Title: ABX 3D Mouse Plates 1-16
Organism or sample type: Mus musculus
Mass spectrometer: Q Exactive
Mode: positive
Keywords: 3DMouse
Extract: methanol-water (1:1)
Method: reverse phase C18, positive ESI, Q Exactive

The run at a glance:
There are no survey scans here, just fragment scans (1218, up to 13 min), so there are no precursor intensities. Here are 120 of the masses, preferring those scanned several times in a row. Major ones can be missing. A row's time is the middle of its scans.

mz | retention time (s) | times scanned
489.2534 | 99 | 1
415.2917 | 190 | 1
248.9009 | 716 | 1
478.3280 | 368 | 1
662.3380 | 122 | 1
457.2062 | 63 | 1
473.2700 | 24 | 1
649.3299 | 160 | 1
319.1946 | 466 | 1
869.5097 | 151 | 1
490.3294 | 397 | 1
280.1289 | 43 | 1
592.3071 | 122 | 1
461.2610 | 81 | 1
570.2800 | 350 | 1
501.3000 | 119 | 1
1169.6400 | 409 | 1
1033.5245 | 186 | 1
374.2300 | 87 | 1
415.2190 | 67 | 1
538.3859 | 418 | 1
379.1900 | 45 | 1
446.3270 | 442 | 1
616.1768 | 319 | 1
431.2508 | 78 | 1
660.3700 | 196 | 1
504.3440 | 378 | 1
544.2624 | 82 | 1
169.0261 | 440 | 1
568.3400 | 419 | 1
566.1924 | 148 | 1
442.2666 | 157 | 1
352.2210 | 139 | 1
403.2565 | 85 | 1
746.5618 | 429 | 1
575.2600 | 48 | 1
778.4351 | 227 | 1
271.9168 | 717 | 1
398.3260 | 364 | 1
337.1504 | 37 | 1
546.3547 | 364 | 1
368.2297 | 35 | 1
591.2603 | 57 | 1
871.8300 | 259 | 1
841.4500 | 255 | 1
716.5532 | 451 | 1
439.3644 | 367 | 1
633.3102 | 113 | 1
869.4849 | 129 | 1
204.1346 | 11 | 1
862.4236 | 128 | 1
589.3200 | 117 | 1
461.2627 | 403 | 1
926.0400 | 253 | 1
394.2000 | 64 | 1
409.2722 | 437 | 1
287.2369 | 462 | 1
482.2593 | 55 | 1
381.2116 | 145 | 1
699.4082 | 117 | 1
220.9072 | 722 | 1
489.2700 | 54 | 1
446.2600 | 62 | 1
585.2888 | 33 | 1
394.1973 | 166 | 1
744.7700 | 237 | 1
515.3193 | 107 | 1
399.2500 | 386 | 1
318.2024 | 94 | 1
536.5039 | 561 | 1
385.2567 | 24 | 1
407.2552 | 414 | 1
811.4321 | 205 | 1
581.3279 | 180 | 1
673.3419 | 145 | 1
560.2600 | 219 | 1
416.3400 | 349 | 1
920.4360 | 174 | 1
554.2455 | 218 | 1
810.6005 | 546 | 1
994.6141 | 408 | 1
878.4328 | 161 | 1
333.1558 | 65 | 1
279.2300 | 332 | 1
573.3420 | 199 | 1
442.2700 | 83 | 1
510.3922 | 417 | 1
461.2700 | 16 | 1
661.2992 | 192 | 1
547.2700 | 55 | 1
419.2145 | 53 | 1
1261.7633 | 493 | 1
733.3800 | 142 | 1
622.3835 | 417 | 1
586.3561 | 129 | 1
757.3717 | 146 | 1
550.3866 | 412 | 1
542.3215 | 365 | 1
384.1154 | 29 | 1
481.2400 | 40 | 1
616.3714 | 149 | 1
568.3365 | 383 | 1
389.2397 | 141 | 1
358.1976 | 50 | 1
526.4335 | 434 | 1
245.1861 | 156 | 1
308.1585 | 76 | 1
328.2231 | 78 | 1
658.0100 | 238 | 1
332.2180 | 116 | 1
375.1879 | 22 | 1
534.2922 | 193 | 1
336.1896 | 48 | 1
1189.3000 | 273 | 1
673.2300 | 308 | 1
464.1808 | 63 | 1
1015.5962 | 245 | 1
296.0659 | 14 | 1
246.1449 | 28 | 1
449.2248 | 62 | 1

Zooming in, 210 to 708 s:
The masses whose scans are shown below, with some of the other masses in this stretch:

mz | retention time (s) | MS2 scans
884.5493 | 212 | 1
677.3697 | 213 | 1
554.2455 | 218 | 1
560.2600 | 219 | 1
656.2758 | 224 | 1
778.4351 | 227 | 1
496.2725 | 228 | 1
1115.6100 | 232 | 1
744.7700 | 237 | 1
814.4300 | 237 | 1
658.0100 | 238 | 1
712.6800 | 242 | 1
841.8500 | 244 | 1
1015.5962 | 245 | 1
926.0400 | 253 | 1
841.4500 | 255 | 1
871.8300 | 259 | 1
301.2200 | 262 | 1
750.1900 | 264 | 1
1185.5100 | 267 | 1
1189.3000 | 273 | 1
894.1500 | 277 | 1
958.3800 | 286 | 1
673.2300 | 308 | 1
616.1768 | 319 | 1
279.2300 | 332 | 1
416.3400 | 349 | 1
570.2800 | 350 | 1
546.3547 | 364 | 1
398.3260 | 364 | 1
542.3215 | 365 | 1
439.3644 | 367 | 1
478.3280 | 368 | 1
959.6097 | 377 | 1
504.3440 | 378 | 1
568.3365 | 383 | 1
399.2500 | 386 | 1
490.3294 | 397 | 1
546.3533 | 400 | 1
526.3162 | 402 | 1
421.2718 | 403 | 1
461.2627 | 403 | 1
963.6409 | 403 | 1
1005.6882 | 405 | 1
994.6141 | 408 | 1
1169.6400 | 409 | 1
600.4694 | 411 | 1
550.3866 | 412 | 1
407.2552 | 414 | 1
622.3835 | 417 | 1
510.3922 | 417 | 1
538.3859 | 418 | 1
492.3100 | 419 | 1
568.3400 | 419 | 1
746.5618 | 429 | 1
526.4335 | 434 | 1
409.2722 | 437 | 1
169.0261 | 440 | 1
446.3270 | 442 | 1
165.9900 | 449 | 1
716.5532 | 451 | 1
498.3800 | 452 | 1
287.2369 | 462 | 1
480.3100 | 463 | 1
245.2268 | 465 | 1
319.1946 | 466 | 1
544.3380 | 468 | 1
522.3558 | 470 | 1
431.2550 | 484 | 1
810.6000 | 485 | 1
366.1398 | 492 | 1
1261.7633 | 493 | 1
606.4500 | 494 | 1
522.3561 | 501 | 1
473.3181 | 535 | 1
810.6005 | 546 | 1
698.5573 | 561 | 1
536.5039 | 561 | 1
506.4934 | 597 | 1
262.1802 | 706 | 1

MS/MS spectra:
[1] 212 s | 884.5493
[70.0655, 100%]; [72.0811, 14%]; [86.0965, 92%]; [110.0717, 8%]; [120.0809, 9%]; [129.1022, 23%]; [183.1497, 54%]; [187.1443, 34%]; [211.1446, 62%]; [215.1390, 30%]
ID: Best ion formula, uncertain: C41H74N9O12+. Estimated probability 0.69.
Peaks: m/z 70.0655 C4H8N+; m/z 72.0811 C4H10N+; m/z 86.0965 C5H12N+; m/z 110.0717 C5H8N3+; m/z 120.0809 C8H10N+; m/z 183.1497 C10H19N2O+; m/z 187.1443 C9H19N2O2+; m/z 211.1446 C11H19N2O2+; m/z 215.1390 C10H19N2O3+

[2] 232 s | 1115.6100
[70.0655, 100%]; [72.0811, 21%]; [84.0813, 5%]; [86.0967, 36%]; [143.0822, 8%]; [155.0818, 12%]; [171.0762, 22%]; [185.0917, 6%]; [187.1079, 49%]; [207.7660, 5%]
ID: Low-mass fragments fit 171.0762 C7H11N2O3+, 155.0818 C7H11N2O2+, 143.0822 C6H11N2O2+, 86.0967 C5H12N+, 84.0813 C5H10N+, 72.0811 C4H10N+, 70.0655 C4H8N+.

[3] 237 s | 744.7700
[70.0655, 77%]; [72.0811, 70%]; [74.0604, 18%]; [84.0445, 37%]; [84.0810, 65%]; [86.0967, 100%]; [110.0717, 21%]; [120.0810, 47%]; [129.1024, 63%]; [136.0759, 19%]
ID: Low-mass fragments fit 136.0759 C8H10NO+, 120.0810 C8H10N+, 110.0717 C5H8N3+, 86.0967 C5H12N+, 84.0810 C5H10N+, 84.0445 C4H6NO+, 74.0604 C3H8NO+, 72.0811 C4H10N+, 70.0655 C4H8N+. Formula candidates: C49H98N3O+, score 0.38.

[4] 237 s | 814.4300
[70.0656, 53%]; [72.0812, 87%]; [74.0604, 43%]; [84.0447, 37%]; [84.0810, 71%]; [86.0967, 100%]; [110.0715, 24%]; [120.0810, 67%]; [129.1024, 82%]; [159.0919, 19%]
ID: Low-mass fragments fit 159.0919 C10H11N2+, 120.0810 C8H10N+, 110.0715 C5H8N3+, 86.0967 C5H12N+, 84.0810 C5H10N+, 84.0447 C4H6NO+, 74.0604 C3H8NO+, 72.0812 C4H10N+, 70.0656 C4H8N+.

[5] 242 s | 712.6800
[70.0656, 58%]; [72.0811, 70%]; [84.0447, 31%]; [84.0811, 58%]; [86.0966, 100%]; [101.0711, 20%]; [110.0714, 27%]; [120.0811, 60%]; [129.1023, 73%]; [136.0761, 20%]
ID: Low-mass fragments fit 136.0761 C8H10NO+, 120.0811 C8H10N+, 110.0714 C5H8N3+, 101.0711 C4H9N2O+, 86.0966 C5H12N+, 84.0811 C5H10N+, 84.0447 C4H6NO+, 72.0811 C4H10N+, 70.0656 C4H8N+.

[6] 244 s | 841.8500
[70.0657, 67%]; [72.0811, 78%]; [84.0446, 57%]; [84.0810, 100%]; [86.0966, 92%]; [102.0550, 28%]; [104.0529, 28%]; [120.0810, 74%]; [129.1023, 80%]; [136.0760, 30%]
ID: Low-mass fragments fit 136.0760 C8H10NO+, 120.0810 C8H10N+, 102.0550 C4H8NO2+, 86.0966 C5H12N+, 84.0810 C5H10N+, 84.0446 C4H6NO+, 72.0811 C4H10N+, 70.0657 C4H8N+.

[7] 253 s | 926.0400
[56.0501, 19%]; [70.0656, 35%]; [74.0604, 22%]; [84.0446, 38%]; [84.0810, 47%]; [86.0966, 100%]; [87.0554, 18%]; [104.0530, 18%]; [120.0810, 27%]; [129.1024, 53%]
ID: Low-mass fragments fit 120.0810 C8H10N+, 87.0554 C3H7N2O+, 86.0966 C5H12N+, 84.0810 C5H10N+, 84.0446 C4H6NO+, 74.0604 C3H8NO+, 70.0656 C4H8N+, 56.0501 C3H6N+.

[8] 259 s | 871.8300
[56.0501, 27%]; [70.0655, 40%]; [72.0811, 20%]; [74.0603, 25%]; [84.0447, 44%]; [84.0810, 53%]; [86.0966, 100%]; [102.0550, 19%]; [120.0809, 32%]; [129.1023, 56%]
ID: Low-mass fragments fit 120.0809 C8H10N+, 102.0550 C4H8NO2+, 86.0966 C5H12N+, 84.0810 C5H10N+, 84.0447 C4H6NO+, 74.0603 C3H8NO+, 72.0811 C4H10N+, 70.0655 C4H8N+, 56.0501 C3H6N+.

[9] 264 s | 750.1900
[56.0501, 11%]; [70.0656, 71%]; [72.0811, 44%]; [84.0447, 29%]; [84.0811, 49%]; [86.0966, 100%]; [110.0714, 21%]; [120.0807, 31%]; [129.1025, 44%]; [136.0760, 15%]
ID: Low-mass fragments fit 136.0760 C8H10NO+, 120.0807 C8H10N+, 110.0714 C5H8N3+, 86.0966 C5H12N+, 84.0811 C5H10N+, 84.0447 C4H6NO+, 72.0811 C4H10N+, 70.0656 C4H8N+, 56.0501 C3H6N+.

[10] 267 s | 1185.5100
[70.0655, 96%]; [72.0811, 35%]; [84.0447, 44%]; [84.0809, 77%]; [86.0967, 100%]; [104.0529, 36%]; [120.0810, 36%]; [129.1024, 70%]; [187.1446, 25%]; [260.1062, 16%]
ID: Low-mass fragments fit 120.0810 C8H10N+, 86.0967 C5H12N+, 84.0809 C5H10N+, 84.0447 C4H6NO+, 72.0811 C4H10N+, 70.0655 C4H8N+.

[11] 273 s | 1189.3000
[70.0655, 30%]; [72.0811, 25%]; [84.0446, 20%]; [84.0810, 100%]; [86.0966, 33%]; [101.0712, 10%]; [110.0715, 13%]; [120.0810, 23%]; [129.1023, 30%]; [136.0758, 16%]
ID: Low-mass fragments fit 136.0758 C8H10NO+, 120.0810 C8H10N+, 110.0715 C5H8N3+, 101.0712 C4H9N2O+, 86.0966 C5H12N+, 84.0810 C5H10N+, 84.0446 C4H6NO+, 72.0811 C4H10N+, 70.0655 C4H8N+.

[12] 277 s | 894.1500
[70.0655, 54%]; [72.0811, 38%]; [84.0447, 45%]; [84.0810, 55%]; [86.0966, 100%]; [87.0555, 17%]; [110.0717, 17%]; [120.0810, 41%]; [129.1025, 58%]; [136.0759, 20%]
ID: Low-mass fragments fit 136.0759 C8H10NO+, 120.0810 C8H10N+, 110.0717 C5H8N3+, 87.0555 C3H7N2O+, 86.0966 C5H12N+, 84.0810 C5H10N+, 84.0447 C4H6NO+, 72.0811 C4H10N+, 70.0655 C4H8N+.

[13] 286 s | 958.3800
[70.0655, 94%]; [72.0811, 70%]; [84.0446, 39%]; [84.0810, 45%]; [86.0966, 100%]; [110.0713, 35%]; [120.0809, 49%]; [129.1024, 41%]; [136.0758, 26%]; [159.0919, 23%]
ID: Low-mass fragments fit 159.0919 C10H11N2+, 136.0758 C8H10NO+, 120.0809 C8H10N+, 110.0713 C5H8N3+, 86.0966 C5H12N+, 84.0810 C5H10N+, 84.0446 C4H6NO+, 72.0811 C4H10N+, 70.0655 C4H8N+.

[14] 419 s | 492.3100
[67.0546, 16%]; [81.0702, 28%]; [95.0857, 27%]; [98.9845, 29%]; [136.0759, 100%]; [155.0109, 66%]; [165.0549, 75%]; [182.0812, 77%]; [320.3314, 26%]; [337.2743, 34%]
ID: Tentatively the lipid FA 22:6 amide of tyrosine (C31H41NO4, [M+H]+). Estimated probability 0.60.
Peaks: m/z 67.0546 C5H7+; m/z 81.0702 C6H9+; m/z 95.0857 C7H11+; m/z 136.0759 C8H10NO+; m/z 165.0549 C9H9O3+; m/z 182.0812 C9H12NO3+; m/z 337.2743 C21H37O3+ loss of C10H5NO

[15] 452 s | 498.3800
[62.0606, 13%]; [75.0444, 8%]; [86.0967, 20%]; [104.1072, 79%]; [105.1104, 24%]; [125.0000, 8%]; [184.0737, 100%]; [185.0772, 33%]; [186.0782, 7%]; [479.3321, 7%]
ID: Low-mass fragments fit 104.1072 C5H14NO+, 86.0967 C5H12N+, 75.0444 C3H7O2+, 62.0606 C2H8NO+.

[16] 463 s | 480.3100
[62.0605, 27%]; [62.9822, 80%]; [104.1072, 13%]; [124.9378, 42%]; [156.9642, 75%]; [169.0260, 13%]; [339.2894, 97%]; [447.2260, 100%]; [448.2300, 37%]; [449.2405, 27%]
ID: LPE 18:1, C23H46NO7P, [M+H]+; lysophosphatidylethanolamine by its class-specific fragments.
Peaks: m/z 62.0605 C2H8NO+; m/z 169.0260 C4H10O5P+; m/z 339.2894 C21H39O3+ loss of C2H8NO4P

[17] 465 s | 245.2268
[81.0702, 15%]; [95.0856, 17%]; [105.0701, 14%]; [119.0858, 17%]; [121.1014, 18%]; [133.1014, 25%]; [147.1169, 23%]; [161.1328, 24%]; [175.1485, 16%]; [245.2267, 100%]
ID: Composition C18H29+; not identified further. Estimated probability 1.00.
Peaks: m/z 81.0702 C6H9+ loss of C12H20; m/z 95.0856 C7H11+ loss of C11H18; m/z 105.0701 C8H9+ loss of C10H20; m/z 119.0858 C9H11+ loss of C9H18; m/z 121.1014 C9H13+ loss of C9H16; m/z 133.1014 C10H13+ loss of C8H16; m/z 147.1169 C11H15+ loss of C7H14; m/z 161.1328 C12H17+ loss of C6H12; m/z 175.1485 C13H19+ loss of C5H10; m/z 245.2267 C18H29+ (precursor)

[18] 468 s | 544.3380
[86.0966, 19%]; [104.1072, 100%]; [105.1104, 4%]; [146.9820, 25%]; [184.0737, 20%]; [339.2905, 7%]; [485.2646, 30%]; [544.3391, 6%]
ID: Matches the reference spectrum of LPC 18:1: C26H52NO7P, ion [M+Na]+. (lysophosphatidylcholine).
Peaks: m/z 86.0966 C5H12N+; m/z 104.1072 C5H14NO+; m/z 146.9820 C2H5NaO4P+; m/z 339.2905 C21H39O3+; m/z 485.2646 C23H43NaO7P+ loss of C3H9N; m/z 544.3391 C26H52NNaO7P+ (precursor)

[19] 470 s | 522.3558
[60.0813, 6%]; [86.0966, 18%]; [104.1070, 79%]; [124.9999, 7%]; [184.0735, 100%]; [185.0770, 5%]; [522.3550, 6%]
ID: Appears at about the same time as scan 18, and the two masses fit one molecule, C26H52NO7P, as [M+Na]+ there and [M+H]+ here. Fragments are those of a lysophosphatidylcholine. Mass fits LPC 18:1, C26H52NO7P, as [M+H]+.
Peaks: m/z 60.0813 C3H10N+; m/z 86.0966 C5H12N+; m/z 104.1070 C5H14NO+; m/z 124.9999 C2H6O4P+; m/z 184.0735 C5H15NO4P+; m/z 522.3550 C26H53NO7P+ (precursor)

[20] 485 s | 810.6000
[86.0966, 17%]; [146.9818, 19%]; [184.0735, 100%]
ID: C46H85NO8P+; most likely C46H84NO8P as [M+H]+. No structure assigned. Estimated probability 0.92. Likely class: Glycerophospholipids.
Peaks: m/z 86.0966 C5H12N+; m/z 184.0735 C5H15NO4P+

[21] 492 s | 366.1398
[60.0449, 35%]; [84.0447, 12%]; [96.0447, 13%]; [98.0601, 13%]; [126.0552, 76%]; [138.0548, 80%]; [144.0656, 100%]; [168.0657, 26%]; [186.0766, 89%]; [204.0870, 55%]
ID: Composition C14H24NO10+; not identified further. Estimated probability 1.00. Likely class: Organooxygen compounds.
Peaks: m/z 60.0449 C2H6NO+; m/z 84.0447 C4H6NO+; m/z 96.0447 C5H6NO+; m/z 98.0601 C5H8NO+; m/z 126.0552 C6H8NO2+; m/z 138.0548 C7H8NO2+; m/z 144.0656 C6H10NO3+; m/z 168.0657 C8H10NO3+ loss of C6H14O7; m/z 186.0766 C8H12NO4+ loss of C6H12O6; m/z 204.0870 C8H14NO5+ loss of C6H10O5

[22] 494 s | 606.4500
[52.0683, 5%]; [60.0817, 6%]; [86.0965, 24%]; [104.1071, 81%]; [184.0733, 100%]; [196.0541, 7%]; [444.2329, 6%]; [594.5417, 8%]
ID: Lipid: LPC 24:1 (C32H64NO7P, [M+H]+). The chain is known only by its carbons and double bonds.
Peaks: m/z 60.0817 C3H10N+; m/z 86.0965 C5H12N+; m/z 104.1071 C5H14NO+; m/z 184.0733 C5H15NO4P+

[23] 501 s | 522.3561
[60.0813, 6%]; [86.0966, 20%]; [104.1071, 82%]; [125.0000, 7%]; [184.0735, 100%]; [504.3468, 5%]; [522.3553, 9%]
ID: [M+H]+ of LPC 18:1, C26H52NO7P (rule-based lipid annotation). The chain is known only by its carbons and double bonds.
Peaks: m/z 60.0813 C3H10N+; m/z 86.0966 C5H12N+; m/z 104.1071 C5H14NO+; m/z 125.0000 C2H6O4P+; m/z 184.0735 C5H15NO4P+; m/z 504.3468 C26H51NO6P+ loss of H2O; m/z 522.3553 C26H53NO7P+ (precursor)

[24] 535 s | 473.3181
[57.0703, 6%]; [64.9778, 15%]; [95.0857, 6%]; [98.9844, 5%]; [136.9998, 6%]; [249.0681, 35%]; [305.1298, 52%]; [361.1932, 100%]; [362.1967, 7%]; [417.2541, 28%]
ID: C29H46O3P+; most likely C29H45O3P as [M+H]+. No structure assigned. Estimated probability 0.91. Likely class: Benzene and substituted derivatives.
Peaks: m/z 57.0703 C4H9+; m/z 95.0857 C7H11+; m/z 249.0681 C13H14O3P+; m/z 305.1298 C17H22O3P+ loss of C12H24; m/z 361.1932 C21H30O3P+ loss of C8H16
Ranked candidates for C29H45O3P [M+H]+: CC(C)(C)c1ccc(OP(C)(=O)Oc2ccc(C(C)(C)C)cc2C(C)(C)C)c(C(C)(C)C)c1 25%; bis(2,4-ditert-butylphenyl) methyl phosphite, COP(Oc1ccc(C(C)(C)C)cc1C(C)(C)C)Oc1ccc(C(C)(C)C)cc1C(C)(C)C 14%; Cc1cc(C(C)(C)C)c(OP(O)Oc2ccc(C(C)(C)C)cc2C(C)(C)C)c(C(C)(C)C)c1 11%; not listed 50%

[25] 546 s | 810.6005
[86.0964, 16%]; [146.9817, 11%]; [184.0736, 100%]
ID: C46H85NO8P+; most likely C46H84NO8P as [M+H]+. No structure assigned. Estimated probability 0.91. Likely class: Glycerophospholipids.
Peaks: m/z 86.0964 C5H12N+; m/z 184.0736 C5H15NO4P+

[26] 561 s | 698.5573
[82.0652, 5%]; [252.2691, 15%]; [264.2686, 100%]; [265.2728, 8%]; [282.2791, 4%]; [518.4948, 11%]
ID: The fragments point to hexosylceramide: HexCer 18:1;O2/16:1, C40H75NO8, [M+H]+.
Peaks: m/z 82.0652 C5H8N+; m/z 252.2691 C17H34N+; m/z 264.2686 C18H34N+; m/z 282.2791 C18H36NO+; m/z 518.4948 C34H64NO2+ loss of C6H12O6

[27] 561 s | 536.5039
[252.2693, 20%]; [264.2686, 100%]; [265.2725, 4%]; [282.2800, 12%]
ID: Lipid: Cer 18:1;O2/16:1 (C34H65NO3, [M+H]+).
Peaks: m/z 252.2693 C17H34N+; m/z 264.2686 C18H34N+; m/z 282.2800 C18H36NO+

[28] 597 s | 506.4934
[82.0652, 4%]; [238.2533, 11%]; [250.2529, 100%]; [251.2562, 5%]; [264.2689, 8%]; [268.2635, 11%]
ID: C33H64NO2+; most likely C33H65NO3 as [M+H-H2O]+. No structure assigned. Estimated probability 0.98. Likely class: Sphingolipids.
Peaks: m/z 82.0652 C5H8N+; m/z 238.2533 C16H32N+; m/z 250.2529 C17H32N+; m/z 264.2689 C18H34N+; m/z 268.2635 C17H34NO+

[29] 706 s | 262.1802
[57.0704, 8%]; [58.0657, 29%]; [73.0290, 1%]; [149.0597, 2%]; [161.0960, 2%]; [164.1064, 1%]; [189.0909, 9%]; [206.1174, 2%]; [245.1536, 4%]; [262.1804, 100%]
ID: Composition C16H24NO2+; not identified further. Estimated probability 1.00.
Peaks: m/z 57.0704 C4H9+; m/z 58.0657 C3H8N+; m/z 73.0290 C3H5O2+ loss of C13H19N; m/z 149.0597 C9H9O2+ loss of C7H15N; m/z 161.0960 C11H13O+ loss of C5H11NO; m/z 164.1064 C10H14NO+ loss of C6H10O; m/z 189.0909 C12H13O2+ loss of C4H11N; m/z 206.1174 C12H16NO2+ loss of C4H8; m/z 245.1536 C16H21O2+ loss of NH3; m/z 262.1804 C16H24NO2+ (precursor)

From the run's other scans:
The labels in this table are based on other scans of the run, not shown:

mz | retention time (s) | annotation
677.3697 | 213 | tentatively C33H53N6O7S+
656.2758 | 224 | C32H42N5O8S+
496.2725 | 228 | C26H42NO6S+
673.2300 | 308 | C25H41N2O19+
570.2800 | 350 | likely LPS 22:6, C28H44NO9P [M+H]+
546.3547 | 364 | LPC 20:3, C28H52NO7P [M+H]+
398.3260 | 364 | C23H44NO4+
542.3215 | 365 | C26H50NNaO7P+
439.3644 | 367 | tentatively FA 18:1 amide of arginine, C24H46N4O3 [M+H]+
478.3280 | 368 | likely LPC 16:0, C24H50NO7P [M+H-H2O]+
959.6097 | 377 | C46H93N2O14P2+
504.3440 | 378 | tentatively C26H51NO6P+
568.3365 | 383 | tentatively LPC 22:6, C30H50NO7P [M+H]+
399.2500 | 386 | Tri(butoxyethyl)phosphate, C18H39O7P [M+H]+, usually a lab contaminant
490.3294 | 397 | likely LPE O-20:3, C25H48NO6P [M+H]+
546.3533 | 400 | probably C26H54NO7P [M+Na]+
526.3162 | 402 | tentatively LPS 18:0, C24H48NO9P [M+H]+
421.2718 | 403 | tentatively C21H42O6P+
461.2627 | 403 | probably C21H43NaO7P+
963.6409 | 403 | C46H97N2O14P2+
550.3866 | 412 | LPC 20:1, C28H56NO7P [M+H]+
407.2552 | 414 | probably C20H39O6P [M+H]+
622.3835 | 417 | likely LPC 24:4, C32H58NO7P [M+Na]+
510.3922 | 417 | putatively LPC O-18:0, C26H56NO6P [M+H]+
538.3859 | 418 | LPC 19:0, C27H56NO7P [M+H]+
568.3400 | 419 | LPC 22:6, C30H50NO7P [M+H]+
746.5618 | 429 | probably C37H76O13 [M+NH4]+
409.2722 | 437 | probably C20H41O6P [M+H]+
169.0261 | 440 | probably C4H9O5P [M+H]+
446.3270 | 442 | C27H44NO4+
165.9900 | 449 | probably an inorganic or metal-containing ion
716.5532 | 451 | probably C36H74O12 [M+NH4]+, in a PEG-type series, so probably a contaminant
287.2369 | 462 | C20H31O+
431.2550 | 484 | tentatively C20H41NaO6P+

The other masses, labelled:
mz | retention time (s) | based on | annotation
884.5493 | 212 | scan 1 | tentatively C41H74N9O12+
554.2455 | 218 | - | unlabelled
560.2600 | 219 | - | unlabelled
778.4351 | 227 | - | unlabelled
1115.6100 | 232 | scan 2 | unlabelled
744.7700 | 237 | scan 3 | unlabelled
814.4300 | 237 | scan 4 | unlabelled
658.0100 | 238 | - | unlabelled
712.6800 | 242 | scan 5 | unlabelled
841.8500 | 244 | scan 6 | unlabelled
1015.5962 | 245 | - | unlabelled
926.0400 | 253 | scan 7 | unlabelled
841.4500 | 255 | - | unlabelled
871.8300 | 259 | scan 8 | unlabelled
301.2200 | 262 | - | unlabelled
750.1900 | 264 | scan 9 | unlabelled
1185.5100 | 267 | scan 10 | unlabelled
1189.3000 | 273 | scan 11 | unlabelled
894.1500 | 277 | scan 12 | unlabelled
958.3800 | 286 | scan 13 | unlabelled
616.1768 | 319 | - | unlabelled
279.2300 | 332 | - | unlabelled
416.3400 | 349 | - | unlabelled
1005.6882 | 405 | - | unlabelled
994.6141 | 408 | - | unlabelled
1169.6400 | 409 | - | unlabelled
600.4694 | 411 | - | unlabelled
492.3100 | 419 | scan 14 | tentatively FA 22:6 amide of tyrosine, C31H41NO4 [M+H]+
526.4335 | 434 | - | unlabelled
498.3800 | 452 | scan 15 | unlabelled
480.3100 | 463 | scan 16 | LPE 18:1, C23H46NO7P [M+H]+
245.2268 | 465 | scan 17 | C18H29+
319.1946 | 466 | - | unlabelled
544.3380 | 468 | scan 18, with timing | probably [M+Na]+ of the molecule that gives 522.3558 (LPC 18:1)
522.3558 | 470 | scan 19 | LPC 18:1, C26H52NO7P [M+H]+
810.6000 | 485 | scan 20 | probably C46H84NO8P [M+H]+
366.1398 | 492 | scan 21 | C14H24NO10+
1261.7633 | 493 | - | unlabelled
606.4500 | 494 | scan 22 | LPC 24:1, C32H64NO7P [M+H]+
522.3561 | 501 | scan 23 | LPC 18:1, C26H52NO7P [M+H]+
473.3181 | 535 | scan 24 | probably C29H45O3P [M+H]+
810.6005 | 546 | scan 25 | probably C46H84NO8P [M+H]+
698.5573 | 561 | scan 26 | HexCer 18:1;O2/16:1, C40H75NO8 [M+H]+
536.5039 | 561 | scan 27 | Cer 18:1;O2/16:1, C34H65NO3 [M+H]+
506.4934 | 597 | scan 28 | probably C33H65NO3 [M+H-H2O]+
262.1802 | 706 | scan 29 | C16H24NO2+

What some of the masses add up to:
- At 470 s, 2 masses probably come from one molecule, LPC 18:1 (C26H52NO7P): 522.3558 [M+H]+ and 544.3380 [M+Na]+.